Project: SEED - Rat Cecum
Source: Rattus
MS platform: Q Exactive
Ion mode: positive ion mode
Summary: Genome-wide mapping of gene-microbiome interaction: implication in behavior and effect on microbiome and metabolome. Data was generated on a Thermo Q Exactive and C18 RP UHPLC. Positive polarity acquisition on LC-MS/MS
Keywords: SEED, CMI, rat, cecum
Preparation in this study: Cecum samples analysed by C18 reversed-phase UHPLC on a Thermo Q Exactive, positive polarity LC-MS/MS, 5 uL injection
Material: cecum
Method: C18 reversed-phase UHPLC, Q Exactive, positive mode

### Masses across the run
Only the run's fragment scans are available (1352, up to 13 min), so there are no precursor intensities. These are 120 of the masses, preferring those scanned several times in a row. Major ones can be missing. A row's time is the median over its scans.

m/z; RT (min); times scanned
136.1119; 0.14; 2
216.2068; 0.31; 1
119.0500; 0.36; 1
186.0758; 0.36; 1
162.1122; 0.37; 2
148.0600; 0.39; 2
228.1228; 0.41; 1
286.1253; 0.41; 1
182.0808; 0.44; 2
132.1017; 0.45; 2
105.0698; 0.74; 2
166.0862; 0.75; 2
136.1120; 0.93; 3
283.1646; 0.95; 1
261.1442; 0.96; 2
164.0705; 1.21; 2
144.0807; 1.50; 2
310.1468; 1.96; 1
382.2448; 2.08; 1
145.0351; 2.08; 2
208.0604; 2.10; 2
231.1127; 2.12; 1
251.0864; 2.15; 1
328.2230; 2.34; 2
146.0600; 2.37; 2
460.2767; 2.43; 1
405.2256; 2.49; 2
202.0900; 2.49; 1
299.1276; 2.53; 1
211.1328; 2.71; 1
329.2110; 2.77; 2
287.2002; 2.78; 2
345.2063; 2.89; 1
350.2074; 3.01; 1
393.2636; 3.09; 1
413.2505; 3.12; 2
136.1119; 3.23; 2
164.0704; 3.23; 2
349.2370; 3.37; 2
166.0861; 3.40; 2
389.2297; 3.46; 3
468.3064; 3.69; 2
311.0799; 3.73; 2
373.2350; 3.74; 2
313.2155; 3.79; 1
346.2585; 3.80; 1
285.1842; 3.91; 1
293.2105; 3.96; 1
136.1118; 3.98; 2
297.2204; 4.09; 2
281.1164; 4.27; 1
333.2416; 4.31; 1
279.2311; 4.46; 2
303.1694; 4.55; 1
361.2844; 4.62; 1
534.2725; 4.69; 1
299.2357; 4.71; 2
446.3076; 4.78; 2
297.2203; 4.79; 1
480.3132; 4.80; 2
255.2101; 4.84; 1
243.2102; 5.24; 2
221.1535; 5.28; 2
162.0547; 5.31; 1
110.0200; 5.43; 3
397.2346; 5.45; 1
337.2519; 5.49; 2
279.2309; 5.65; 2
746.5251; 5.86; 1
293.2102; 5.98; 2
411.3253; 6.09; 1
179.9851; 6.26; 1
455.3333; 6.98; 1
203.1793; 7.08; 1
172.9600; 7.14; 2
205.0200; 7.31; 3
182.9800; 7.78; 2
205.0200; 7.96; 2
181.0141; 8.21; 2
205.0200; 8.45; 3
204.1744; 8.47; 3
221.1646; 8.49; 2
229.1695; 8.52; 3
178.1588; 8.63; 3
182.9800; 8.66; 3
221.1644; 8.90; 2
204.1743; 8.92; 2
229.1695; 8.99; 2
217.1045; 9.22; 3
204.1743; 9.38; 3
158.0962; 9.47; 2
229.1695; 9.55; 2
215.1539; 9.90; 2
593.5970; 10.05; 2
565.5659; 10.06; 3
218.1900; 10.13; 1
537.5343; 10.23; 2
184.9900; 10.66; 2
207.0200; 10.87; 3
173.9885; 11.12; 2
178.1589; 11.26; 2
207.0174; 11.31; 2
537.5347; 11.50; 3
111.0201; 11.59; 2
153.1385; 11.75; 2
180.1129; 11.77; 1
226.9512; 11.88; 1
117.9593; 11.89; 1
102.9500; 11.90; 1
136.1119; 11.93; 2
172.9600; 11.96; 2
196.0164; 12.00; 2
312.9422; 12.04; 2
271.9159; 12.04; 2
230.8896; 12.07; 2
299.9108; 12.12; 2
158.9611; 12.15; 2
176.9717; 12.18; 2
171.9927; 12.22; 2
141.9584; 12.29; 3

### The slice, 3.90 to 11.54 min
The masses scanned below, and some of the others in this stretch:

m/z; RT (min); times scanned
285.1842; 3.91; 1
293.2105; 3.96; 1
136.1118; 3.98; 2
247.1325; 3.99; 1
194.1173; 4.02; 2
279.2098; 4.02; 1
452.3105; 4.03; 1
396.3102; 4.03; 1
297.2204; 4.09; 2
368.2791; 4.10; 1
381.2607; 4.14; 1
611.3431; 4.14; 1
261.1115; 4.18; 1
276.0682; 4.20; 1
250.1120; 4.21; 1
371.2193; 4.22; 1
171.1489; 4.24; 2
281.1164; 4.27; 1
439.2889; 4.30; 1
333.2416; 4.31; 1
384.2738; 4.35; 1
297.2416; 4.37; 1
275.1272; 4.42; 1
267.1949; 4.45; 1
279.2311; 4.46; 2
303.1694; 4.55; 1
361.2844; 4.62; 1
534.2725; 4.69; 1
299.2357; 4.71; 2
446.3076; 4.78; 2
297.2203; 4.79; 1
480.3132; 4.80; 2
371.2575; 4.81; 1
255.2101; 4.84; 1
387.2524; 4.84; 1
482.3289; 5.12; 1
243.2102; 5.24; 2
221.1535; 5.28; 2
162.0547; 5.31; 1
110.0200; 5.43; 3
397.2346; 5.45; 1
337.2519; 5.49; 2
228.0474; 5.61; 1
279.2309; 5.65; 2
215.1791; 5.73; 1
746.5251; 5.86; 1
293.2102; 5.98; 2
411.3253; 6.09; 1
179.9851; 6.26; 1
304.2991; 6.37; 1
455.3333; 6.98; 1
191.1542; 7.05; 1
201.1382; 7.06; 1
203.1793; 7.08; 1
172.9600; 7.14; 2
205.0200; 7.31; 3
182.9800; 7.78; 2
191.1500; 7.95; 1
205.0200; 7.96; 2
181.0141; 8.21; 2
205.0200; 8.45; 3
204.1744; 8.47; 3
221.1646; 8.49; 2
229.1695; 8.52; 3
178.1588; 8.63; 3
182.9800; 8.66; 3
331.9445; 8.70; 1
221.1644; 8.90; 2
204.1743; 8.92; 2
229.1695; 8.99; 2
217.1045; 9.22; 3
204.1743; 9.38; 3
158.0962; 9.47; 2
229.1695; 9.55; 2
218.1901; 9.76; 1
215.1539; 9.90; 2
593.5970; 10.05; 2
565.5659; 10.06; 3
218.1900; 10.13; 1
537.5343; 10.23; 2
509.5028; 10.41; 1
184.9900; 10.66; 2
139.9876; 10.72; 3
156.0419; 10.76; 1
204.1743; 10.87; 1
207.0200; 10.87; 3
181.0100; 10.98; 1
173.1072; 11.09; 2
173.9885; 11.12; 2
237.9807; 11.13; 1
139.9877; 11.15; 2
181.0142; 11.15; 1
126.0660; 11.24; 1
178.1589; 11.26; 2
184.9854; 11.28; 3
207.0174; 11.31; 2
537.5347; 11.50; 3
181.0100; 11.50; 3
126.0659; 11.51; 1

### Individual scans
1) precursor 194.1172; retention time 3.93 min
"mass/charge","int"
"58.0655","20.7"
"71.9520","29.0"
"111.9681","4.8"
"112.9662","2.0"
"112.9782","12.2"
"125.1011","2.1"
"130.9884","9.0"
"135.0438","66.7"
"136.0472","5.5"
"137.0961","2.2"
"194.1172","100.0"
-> Likely formula C11H16NO2 ([M]+, ion C11H16NO2+). Confidence 0.81.
Peaks:
- 194.1172 C11H16NO2+ precursor
- 135.0438 C8H7O2+ (loss of C3H9N)
- 58.0655 C3H8N+ (loss of C8H8O2)
Chance of each structure for C11H16NO2 [M]+:
- (4-carboxyphenyl)methyl-trimethylazanium, C[N+](C)(C)Cc1ccc(C(=O)O)cc1 (0.48)
- (3-carboxyphenyl)methyl-trimethylazanium, C[N+](C)(C)Cc1cccc(C(=O)O)c1 (0.03)
- none of these (0.49)

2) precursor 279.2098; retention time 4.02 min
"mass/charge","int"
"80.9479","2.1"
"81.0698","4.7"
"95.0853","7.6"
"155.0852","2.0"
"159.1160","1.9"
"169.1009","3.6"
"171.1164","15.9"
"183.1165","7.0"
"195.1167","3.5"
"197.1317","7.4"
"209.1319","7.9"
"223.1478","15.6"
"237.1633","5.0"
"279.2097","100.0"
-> Tentative composition C21H27+. Confidence 0.65.
Peaks:
- 279.2097 C21H27+ precursor
- 237.1633 C18H21+ (loss of C3H6)
- 223.1478 C17H19+ (loss of C4H8)
- 209.1319 C16H17+ (loss of C5H10)
- 197.1317 C15H17+ (loss of C6H10)
- 195.1167 C15H15+ (loss of C6H12)
- 183.1165 C14H15+ (loss of C7H12)
- 171.1164 C13H15+ (loss of C8H12)
- 169.1009 C13H13+ (loss of C8H14)
- 159.1160 C12H15+ (loss of C9H12)
- 155.0852 C12H11+ (loss of C9H16)
- 95.0853 C7H11+ (loss of C14H16)
- 81.0698 C6H9+ (loss of C15H18)

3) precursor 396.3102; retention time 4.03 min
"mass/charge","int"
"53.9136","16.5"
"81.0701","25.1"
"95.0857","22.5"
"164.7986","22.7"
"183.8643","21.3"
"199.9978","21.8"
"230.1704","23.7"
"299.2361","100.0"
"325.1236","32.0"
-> Tentative composition C23H42NO4+. Confidence 0.87.
Peaks:
- 299.2361 C21H31O+
- 95.0857 C7H11+
- 81.0701 C6H9+
Chance of each structure for C23H38O4 [M+NH4]+:
- CC(=O)C1C(OCCO)CC2C3CCC4CC(O)CCC4(C)C3CCC21C (0.14)
- CC(O)C1C(OCCO)CC2C3CC=C4CC(O)CCC4(C)C3CCC21C (0.09)
- none of these (0.77)

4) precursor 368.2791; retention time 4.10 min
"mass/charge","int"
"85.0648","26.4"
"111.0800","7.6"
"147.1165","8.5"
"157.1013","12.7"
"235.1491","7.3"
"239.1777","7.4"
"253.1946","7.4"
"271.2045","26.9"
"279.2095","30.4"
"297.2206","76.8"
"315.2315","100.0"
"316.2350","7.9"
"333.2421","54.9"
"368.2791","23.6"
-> Likely formula C21H34O4 ([M+NH4]+, ion C21H38NO4+). Confidence 1.00.
Peaks:
- 368.2791 C21H38NO4+ precursor
- 333.2421 C21H33O3+ (loss of H2O + NH3)
- 315.2315 C21H31O2+ (loss of 2 H2O + NH3)
- 297.2206 C21H29O+
- 279.2095 C21H27+
- 271.2045 C19H27O+
- 253.1946 C19H25+
- 157.1013 C12H13+
- 147.1165 C11H15+
- 111.0800 C7H11O+
- 85.0648 C5H9O+
Chance of each structure for C21H34O4 [M+NH4]+:
- Tetrahydrocorticosterone, CC12CC(O)C3C(CCC4CC(O)CCC43C)C1CCC2C(=O)CO (0.39)
- CC(=O)C1CCC2C3CC(O)C4CC(O)CCC4(C)C3C(O)CC12C (0.10)
- CC(=O)C1CCC2C3CCC4(O)CC(O)CCC4(C)C3C(O)CC12C (0.07)
- CC(=O)C1CCC2C3CCC4CC(O)CC(O)C4(C)C3C(O)CC12C (0.06)
- 3alpha,11beta,17alpha-Trihydroxy-5beta-pregnan-20-one, CC(=O)C1(O)CCC2C3CCC4CC(O)CCC4(C)C3C(O)CC21C (0.06)
- none of these (0.32)

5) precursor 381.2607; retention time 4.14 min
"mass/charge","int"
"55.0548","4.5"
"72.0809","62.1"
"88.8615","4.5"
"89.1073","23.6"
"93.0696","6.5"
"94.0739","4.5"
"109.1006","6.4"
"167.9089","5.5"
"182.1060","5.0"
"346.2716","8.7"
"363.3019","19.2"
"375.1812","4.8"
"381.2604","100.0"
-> Fragments with one fitting formula: 109.1006 C8H13+, 93.0696 C7H9+, 89.1073 C4H13N2+, 72.0809 C4H10N+.

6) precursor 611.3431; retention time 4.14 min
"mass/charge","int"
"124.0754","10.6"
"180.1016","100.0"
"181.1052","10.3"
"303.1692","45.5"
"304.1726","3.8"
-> Tentative composition C33H47N4O7+. Confidence 0.88. Likely class: Tetrapyrroles and derivatives.
Peaks:
- 303.1692 C17H23N2O3+
- 180.1016 C10H14NO2+
- 124.0754 C7H10NO+

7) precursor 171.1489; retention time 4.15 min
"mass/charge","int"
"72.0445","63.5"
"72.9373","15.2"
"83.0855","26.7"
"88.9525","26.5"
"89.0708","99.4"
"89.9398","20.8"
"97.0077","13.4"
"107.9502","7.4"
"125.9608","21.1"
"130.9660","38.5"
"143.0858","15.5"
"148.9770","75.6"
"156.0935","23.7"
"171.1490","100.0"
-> [M+H]+ of C9H18N2O; best candidate, uncertain: 3-Cyclohexyl-1,1-dimethylurea, CN(C)C(=O)NC1CCCCC1.

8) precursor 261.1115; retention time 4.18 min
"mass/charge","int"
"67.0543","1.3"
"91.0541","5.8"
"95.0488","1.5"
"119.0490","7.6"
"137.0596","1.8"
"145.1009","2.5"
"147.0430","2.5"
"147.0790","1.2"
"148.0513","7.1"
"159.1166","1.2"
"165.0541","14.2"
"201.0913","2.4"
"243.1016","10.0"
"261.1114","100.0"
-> Ion formula C15H17O4+; adduct and structure open. Confidence 0.99.
Peaks:
- 261.1114 C15H17O4+ precursor
- 243.1016 C15H15O3+ (loss of H2O)
- 201.0913 C13H13O2+ (loss of C2H4O2)
- 165.0541 C9H9O3+ (loss of C6H8O)
- 159.1166 C12H15+ (loss of C3H2O4)
- 148.0513 C9H8O2+•
- 147.0430 C9H7O2+ (loss of C6H10O2)
- 145.1009 C11H13+ (loss of C4H4O4)
- 137.0596 C8H9O2+ (loss of C7H8O2)
- 119.0490 C8H7O+ (loss of C7H10O3)
- 95.0488 C6H7O+ (loss of C9H10O3)
- 91.0541 C7H7+ (loss of C8H10O4)
- 67.0543 C5H7+ (loss of C10H10O4)

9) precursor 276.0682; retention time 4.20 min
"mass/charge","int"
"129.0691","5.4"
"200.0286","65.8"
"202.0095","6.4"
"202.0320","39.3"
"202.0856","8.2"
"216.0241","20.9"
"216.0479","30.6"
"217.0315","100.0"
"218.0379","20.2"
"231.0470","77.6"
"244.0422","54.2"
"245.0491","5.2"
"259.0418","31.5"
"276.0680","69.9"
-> Ion formula C14H14NO3S+; adduct and structure open. Confidence 0.97.
Peaks:
- 276.0680 C14H14NO3S+ precursor
- 259.0418 C14H11O3S+ (loss of NH3)
- 244.0422 C13H10NO2S+ (loss of CH4O)
- 231.0470 C13H11O2S+ (loss of CH3NO)
- 217.0315 C12H9O2S+ (loss of C2H5NO)
- 216.0479 C12H10NOS+ (loss of C2H4O2)
- 216.0241 C12H8O2S+•
- 202.0856 C12H12NO2+ (loss of C2H2OS)
- 202.0320 C11H8NOS+ (loss of C3H6O2)
- 200.0286 C12H8OS+•
- 129.0691 C10H9+ (loss of C4H5NO3S)

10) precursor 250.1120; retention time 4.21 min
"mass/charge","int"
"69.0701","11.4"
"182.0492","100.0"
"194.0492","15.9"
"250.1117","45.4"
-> Likely N-(3-methylbut-2-enyl)-2-methylsulfanyl-7H-purin-6-amine, CSc1nc(NCC=C(C)C)c2[nH]cnc2n1 (C11H15N5S, [M+H]+). Confidence 0.74. Likely class: Imidazopyrimidines.
Peaks:
- 250.1117 C11H16N5S+ precursor
- 194.0492 C7H8N5S+ (*CNc1nc(SC)nc2nc[nH]c12)
- 182.0492 C6H8N5S+ (*Nc1nc(SC)nc2nc[nH]c12)
- 69.0701 C5H9+ (*CC=C(C)C)
Chance of each structure for C11H15N5S [M+H]+:
- N-(3-methylbut-2-enyl)-2-methylsulfanyl-7H-purin-6-amine, CSc1nc(NCC=C(C)C)c2[nH]cnc2n1 (0.74)
- none of these (0.26)

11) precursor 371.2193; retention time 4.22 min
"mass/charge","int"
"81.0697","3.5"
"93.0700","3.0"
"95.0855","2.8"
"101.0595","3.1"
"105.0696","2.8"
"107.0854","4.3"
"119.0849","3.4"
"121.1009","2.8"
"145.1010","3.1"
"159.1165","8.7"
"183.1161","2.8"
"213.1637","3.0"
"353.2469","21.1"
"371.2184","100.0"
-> Tentative composition C21H32NaO4+. This ion alone may not settle the call. Confidence 0.59.
Peaks:
- 371.2184 C21H32NaO4+ precursor
- 213.1637 C16H21+ (loss of C5H11NaO4)
- 183.1161 C14H15+
- 159.1165 C12H15+
- 145.1010 C11H13+
- 121.1009 C9H13+
- 119.0849 C9H11+
- 107.0854 C8H11+
- 105.0696 C8H9+
- 101.0595 C5H9O2+
- 95.0855 C7H11+
- 93.0700 C7H9+
- 81.0697 C6H9+

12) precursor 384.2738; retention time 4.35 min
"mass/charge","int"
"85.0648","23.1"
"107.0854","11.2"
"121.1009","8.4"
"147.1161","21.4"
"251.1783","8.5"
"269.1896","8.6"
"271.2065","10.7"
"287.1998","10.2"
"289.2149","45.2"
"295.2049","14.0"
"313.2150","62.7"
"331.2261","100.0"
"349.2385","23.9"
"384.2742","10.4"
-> Likely formula C21H34O5 ([M+NH4]+, ion C21H38NO5+). Confidence 0.98. Likely class: Steroids and steroid derivatives.
Peaks:
- 384.2742 C21H38NO5+ precursor
- 331.2261 C21H31O3+ (loss of 2 H2O + NH3)
- 313.2150 C21H29O2+
- 295.2049 C21H27O+
- 289.2149 C19H29O2+
- 287.1998 C19H27O2+
- 269.1896 C19H25O+
- 251.1783 C19H23+
- 147.1161 C11H15+
- 121.1009 C9H13+
- 107.0854 C8H11+
- 85.0648 C5H9O+
Chance of each structure for C21H34O5 [M+NH4]+:
- Cortolone, CC12CCC(O)CC1CCC1C2C(=O)CC2(C)C1CCC2(O)C(O)CO (0.14)
- CC(=O)C1C(O)CC2C3CC(O)C4(O)CC(O)CCC4(C)C3CCC21C (0.08)
- none of these (0.78)

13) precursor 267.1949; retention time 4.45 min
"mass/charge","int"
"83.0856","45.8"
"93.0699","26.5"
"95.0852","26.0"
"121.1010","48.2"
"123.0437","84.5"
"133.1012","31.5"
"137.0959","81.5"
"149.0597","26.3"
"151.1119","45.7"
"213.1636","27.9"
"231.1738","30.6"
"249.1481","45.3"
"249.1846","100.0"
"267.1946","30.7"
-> Ion formula C16H27O3+; adduct and structure open. Confidence 1.00.
Peaks:
- 267.1946 C16H27O3+ precursor
- 249.1846 C16H25O2+ (loss of H2O)
- 231.1738 C16H23O+ (loss of 2 H2O)
- 213.1636 C16H21+ (loss of 3 H2O)
- 151.1119 C10H15O+ (loss of C6H12O2)
- 137.0959 C9H13O+ (loss of C7H14O2)
- 133.1012 C10H13+ (loss of C6H14O3)
- 123.0437 C7H7O2+ (loss of C9H20O)
- 121.1010 C9H13+ (loss of C7H14O3)
- 95.0852 C7H11+ (loss of C9H16O3)
- 93.0699 C7H9+ (loss of C9H18O3)
- 83.0856 C6H11+ (loss of C10H16O3)

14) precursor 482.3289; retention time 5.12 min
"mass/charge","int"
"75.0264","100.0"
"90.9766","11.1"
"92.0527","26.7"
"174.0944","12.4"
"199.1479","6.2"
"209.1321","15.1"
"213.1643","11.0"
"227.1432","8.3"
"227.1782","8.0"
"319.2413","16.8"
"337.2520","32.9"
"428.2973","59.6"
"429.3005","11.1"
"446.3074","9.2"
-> Likely formula C27H47NO4S ([M+H]+, ion C27H48NO4S+). Confidence 0.97. Likely class: Steroids and steroid derivatives.
Peaks:
- 446.3074 C27H44NO2S+ (loss of 2 H2O)
- 428.2973 C27H42NOS+ (loss of 3 H2O)
- 337.2520 C24H33O+
- 319.2413 C24H31+
- 227.1782 C17H23+
- 227.1432 C16H19O+
- 213.1643 C16H21+
- 209.1321 C16H17+
- 199.1479 C15H19+
- 174.0944 C8H16NOS+
- 92.0527 C3H10NS+
- 75.0264 C3H7S+
Chance of each structure for C27H47NO4S [M+H]+:
- CSCCNC(=O)CCC(C)C1CCC2C3C(O)CC4CC(O)CCC4(C)C3CC(O)C12C (0.45)
- CSCCNC(=O)CCC(C)C1CCC2C3C(O)C(O)C4CC(O)CCC4(C)C3CCC12C (0.14)
- CSCCNC(=O)CCC(C)C1C(O)CC2C3C(O)CC4CC(O)CCC4(C)C3CCC21C (in silico) (0.03)
- none of these (0.38)

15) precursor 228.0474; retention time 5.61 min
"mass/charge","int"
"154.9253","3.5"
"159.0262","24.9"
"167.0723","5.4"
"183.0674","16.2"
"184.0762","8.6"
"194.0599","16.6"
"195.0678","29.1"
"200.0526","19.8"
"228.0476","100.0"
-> Ion formula C13H10NOS+; adduct and structure open. Confidence 1.00.
Peaks:
- 228.0476 C13H10NOS+ precursor
- 200.0526 C12H10NS+ (loss of CO)
- 195.0678 C13H9NO+•
- 194.0599 C13H8NO+ (loss of H2S)
- 184.0762 C12H10NO+ (loss of CS)
- 183.0674 C12H9NO+•
- 167.0723 C12H9N+•
- 159.0262 C10H7S+ (loss of C3H3NO)

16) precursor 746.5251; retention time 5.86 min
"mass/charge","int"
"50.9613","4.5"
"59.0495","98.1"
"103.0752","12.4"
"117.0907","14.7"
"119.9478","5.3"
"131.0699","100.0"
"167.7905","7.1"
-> Likely formula C36H72O14 ([M+NH4]+, ion C36H76NO14+). Confidence 0.94. Likely class: Organooxygen compounds.
Peaks:
- 131.0699 C6H11O3+
- 117.0907 C6H13O2+
- 103.0752 C5H11O2+
- 59.0495 C3H7O+
Chance of each structure for C36H72O14 [M+NH4]+:
- CC(O)COC(C)COC(C)COC(C)COC(C)COC(C)COC(C)COC(C)COC(C)COC(C)COC(C)COCCC(=O)O (0.16)
- none of these (0.84)

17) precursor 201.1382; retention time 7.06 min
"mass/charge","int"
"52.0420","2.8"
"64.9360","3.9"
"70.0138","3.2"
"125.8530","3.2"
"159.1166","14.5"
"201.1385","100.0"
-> Likely formula C13H16N2 ([M+H]+, ion C13H17N2+). Confidence 0.72.
Peaks:
- 201.1385 C13H17N2+ precursor
- 159.1166 C12H15+ (loss of CH2N2)
Chance of each structure for C13H16N2 [M+H]+:
- C=NC=NC1=C(C)C=CCC=CC=CC1 (0.07)
- C=C1C=CC=CCC=NC=CN(C)C=C1 (0.05)
- CC1C=CC(C)C2C=CC=CC1N2C#N (0.04)
- none of these (0.84)

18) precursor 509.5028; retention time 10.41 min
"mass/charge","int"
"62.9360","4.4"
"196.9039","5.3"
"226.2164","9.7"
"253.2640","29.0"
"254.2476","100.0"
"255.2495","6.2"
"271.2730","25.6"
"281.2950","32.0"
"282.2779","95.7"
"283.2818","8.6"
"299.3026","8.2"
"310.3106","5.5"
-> Likely formula C32H64N2O2 ([M+H]+, ion C32H65N2O2+). Confidence 0.94. Likely class: Fatty Acyls.
Peaks:
- 310.3106 C20H40NO+ (loss of C12H25NO)
- 282.2779 C18H36NO+
- 281.2950 C18H37N2+
- 271.2730 C16H35N2O+
- 254.2476 C16H32NO+
- 253.2640 C16H33N2+
- 226.2164 C14H28NO+
Chance of each structure for C32H64N2O2 [M+H]+:
- N-[2-(tetradecanoylamino)ethyl]hexadecanamide, CCCCCCCCCCCCCCCC(=O)NCCNC(=O)CCCCCCCCCCCCC (0.50)
- none of these (0.50)

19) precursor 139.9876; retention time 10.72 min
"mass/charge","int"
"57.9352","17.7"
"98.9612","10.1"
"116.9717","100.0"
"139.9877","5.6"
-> Likely inorganic or metal-containing ion. Confidence 0.80.

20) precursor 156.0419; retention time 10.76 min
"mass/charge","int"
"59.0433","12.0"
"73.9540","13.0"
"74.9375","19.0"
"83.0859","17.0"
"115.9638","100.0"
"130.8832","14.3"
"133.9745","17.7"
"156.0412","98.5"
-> Likely inorganic or metal-containing ion. Confidence 0.80.

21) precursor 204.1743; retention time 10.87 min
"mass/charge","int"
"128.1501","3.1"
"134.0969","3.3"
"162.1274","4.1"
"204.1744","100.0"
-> Ion formula C14H22N+; adduct and structure open. Confidence 0.97.
Peaks:
- 204.1744 C14H22N+ precursor
- 162.1274 C11H16N+ (loss of C3H6)
- 134.0969 C9H12N+ (loss of C5H10)

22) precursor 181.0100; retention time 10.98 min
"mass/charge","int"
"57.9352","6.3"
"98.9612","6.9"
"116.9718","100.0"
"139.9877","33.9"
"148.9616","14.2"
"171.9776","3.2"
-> Likely inorganic or metal-containing ion. Confidence 0.80.

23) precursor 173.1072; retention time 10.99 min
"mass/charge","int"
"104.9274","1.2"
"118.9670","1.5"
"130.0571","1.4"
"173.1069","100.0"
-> Ion formula C11H13N2+; adduct and structure open. A better scan would help confirm this.

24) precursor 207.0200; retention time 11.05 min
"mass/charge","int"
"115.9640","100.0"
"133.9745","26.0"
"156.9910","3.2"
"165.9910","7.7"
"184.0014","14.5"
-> Likely inorganic or metal-containing ion. A better scan would help confirm this. Confidence 0.78.

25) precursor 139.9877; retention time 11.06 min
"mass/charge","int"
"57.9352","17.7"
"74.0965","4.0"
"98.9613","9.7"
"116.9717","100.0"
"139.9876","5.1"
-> Likely inorganic or metal-containing ion. Confidence 0.80.

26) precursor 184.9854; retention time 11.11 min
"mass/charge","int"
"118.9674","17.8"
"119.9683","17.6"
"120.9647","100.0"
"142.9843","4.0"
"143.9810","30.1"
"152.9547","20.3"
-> Likely inorganic or metal-containing ion. Confidence 0.80.

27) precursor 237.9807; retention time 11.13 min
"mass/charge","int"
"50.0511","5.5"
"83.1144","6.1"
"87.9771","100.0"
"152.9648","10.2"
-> Likely inorganic or metal-containing ion. Confidence 0.65.

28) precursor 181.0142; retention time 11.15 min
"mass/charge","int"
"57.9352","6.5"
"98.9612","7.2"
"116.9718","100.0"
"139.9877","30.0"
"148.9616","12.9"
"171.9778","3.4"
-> Likely inorganic or metal-containing ion. Confidence 0.80.

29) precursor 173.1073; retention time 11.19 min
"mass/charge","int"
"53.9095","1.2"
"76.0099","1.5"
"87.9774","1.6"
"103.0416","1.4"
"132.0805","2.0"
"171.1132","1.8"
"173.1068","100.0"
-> Tentative composition C11H13N2+.

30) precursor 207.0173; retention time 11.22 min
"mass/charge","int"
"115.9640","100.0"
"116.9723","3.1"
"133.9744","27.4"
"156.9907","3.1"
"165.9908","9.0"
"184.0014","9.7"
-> Likely inorganic or metal-containing ion. Confidence 0.80.

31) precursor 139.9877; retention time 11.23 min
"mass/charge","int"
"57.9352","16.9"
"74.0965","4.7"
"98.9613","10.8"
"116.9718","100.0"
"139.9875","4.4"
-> Likely inorganic or metal-containing ion. Confidence 0.80.

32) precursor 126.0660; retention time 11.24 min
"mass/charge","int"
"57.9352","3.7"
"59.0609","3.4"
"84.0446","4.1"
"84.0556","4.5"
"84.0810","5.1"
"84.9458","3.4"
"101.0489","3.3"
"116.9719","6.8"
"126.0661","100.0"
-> Likely formula C5H7N3O ([M+H]+, ion C5H8N3O+).

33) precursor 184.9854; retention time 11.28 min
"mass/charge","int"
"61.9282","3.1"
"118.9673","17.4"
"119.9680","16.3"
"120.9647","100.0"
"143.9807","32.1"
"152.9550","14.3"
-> Likely inorganic or metal-containing ion. Confidence 0.80.

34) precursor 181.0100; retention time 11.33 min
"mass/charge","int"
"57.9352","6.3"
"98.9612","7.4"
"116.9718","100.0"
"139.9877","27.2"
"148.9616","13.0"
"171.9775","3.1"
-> Likely inorganic or metal-containing ion. Confidence 0.80.

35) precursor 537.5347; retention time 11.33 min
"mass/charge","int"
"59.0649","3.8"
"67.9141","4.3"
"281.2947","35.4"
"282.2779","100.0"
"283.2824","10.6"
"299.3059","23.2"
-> Tentatively N-[2-(hexadecanoylamino)ethyl]hexadecanamide, CCCCCCCCCCCCCCCC(=O)NCCNC(=O)CCCCCCCCCCCCCCC or a related isomer (C34H68N2O2, [M+H]+). Confidence 0.68. Likely class: Fatty Acyls.
Peaks:
- 299.3059 C18H39N2O+
- 282.2779 C18H36NO+
- 281.2947 C18H37N2+

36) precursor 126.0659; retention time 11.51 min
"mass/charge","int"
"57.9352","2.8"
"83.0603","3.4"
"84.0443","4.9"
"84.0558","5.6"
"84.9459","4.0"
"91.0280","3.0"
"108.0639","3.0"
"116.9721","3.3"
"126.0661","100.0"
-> Likely formula C5H7N3O ([M+H]+, ion C5H8N3O+). Confidence 0.99.
Peaks:
- 126.0661 C5H8N3O+ precursor
- 91.0280 C5H3N2+ (loss of H2O + NH3)
- 84.0558 C3H6N3+ (loss of C2H2O)
- 84.0443 C4H6NO+ (loss of CH2N2)
- 83.0603 C4H7N2+ (loss of HNCO)
Chance of each structure for C5H7N3O [M+H]+:
- 1-Methylcytosine, Cn1ccc(N)nc1=O (0.35)
- 2-amino-4-hydroxy-6-methylpyrimidine, Cc1cc(O)nc(N)n1 (0.13)
- 1-(5-aminopyrazol-1-yl)ethanone, CC(=O)n1nccc1N (0.05)
- none of these (0.47)

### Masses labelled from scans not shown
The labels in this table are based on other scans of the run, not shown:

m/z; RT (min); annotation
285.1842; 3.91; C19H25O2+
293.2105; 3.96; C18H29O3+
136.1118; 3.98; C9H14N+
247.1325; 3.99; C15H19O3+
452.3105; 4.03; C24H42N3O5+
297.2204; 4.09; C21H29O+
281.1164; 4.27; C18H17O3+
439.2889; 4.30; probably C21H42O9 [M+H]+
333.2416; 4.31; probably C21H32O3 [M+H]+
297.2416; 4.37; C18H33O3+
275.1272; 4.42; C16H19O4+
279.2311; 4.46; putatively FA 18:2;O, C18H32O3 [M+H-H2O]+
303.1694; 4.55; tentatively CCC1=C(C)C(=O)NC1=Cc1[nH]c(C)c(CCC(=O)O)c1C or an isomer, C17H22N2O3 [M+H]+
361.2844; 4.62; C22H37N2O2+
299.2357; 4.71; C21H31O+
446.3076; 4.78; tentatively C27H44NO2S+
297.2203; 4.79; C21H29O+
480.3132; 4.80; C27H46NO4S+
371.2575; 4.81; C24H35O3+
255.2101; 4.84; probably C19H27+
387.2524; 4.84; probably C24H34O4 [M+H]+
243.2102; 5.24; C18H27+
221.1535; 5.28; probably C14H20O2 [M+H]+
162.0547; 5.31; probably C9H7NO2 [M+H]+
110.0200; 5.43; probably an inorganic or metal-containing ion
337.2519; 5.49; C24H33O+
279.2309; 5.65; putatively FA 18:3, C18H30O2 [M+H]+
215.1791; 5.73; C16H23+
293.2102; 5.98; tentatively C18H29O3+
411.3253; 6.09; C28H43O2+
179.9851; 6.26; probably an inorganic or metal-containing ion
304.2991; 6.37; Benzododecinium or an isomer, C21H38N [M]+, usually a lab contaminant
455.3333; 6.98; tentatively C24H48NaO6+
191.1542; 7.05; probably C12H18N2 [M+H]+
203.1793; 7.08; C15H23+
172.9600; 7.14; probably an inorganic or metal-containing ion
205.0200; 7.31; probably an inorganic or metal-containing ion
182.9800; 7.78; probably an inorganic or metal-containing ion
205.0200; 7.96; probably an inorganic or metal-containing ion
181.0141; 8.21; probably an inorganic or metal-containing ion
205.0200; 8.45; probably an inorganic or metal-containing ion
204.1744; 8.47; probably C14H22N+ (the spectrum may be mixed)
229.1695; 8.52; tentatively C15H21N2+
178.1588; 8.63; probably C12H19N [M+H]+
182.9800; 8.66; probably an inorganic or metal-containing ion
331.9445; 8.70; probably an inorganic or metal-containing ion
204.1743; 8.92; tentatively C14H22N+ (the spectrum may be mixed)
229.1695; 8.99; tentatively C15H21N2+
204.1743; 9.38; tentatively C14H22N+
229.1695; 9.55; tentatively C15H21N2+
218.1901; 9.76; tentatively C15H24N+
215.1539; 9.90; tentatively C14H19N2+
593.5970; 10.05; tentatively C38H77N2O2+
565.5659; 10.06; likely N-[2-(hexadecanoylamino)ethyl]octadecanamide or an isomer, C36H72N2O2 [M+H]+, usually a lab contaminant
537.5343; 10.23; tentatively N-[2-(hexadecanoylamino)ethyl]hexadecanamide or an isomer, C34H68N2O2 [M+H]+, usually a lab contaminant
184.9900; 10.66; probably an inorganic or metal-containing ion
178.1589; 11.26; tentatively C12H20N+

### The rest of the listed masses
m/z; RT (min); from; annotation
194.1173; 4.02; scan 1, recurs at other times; probably C11H16NO2 [M]+ (perhaps background, or a peak's tail)
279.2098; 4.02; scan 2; tentatively C21H27+
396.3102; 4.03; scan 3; tentatively C23H42NO4+
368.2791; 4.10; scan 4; probably C21H34O4 [M+NH4]+
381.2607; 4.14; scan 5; not assigned
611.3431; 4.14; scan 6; tentatively C33H47N4O7+
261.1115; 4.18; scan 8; C15H17O4+
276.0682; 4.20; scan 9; C14H14NO3S+
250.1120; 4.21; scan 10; likely N-(3-methylbut-2-enyl)-2-methylsulfanyl-7H-purin-6-amine, C11H15N5S [M+H]+
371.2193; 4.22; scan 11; tentatively C21H32NaO4+
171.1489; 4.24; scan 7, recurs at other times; tentatively 3-Cyclohexyl-1,1-dimethylurea, C9H18N2O [M+H]+ (perhaps background, or a peak's tail)
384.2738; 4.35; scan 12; probably C21H34O5 [M+NH4]+
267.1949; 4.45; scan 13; C16H27O3+
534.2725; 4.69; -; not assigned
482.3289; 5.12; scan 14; probably C27H47NO4S [M+H]+
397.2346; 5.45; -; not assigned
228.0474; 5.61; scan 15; C13H10NOS+
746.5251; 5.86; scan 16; probably C36H72O14 [M+NH4]+
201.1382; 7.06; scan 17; probably C13H16N2 [M+H]+
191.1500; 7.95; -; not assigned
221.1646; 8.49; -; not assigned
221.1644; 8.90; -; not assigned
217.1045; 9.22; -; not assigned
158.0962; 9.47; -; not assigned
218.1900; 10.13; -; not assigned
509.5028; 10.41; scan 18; probably C32H64N2O2 [M+H]+
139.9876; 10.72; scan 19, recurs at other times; probably an inorganic or metal-containing ion (perhaps background, or a peak's tail)
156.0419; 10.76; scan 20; probably an inorganic or metal-containing ion
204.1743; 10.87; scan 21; C14H22N+
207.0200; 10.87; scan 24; probably an inorganic or metal-containing ion
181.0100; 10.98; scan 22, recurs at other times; probably an inorganic or metal-containing ion (perhaps background, or a peak's tail)
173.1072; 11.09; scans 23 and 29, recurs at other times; probably C11H13N2+ (perhaps background, or a peak's tail)
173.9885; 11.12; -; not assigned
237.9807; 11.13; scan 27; probably an inorganic or metal-containing ion
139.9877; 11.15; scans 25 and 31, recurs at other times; probably an inorganic or metal-containing ion (perhaps background, or a peak's tail)
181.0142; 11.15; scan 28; probably an inorganic or metal-containing ion
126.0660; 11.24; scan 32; probably C5H7N3O [M+H]+
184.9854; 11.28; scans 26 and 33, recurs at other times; probably an inorganic or metal-containing ion (perhaps background, or a peak's tail)
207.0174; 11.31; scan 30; probably an inorganic or metal-containing ion
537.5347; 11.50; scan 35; tentatively N-[2-(hexadecanoylamino)ethyl]hexadecanamide or an isomer, C34H68N2O2 [M+H]+, usually a lab contaminant
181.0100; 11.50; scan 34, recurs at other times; probably an inorganic or metal-containing ion (perhaps background, or a peak's tail)
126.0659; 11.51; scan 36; probably C5H7N3O [M+H]+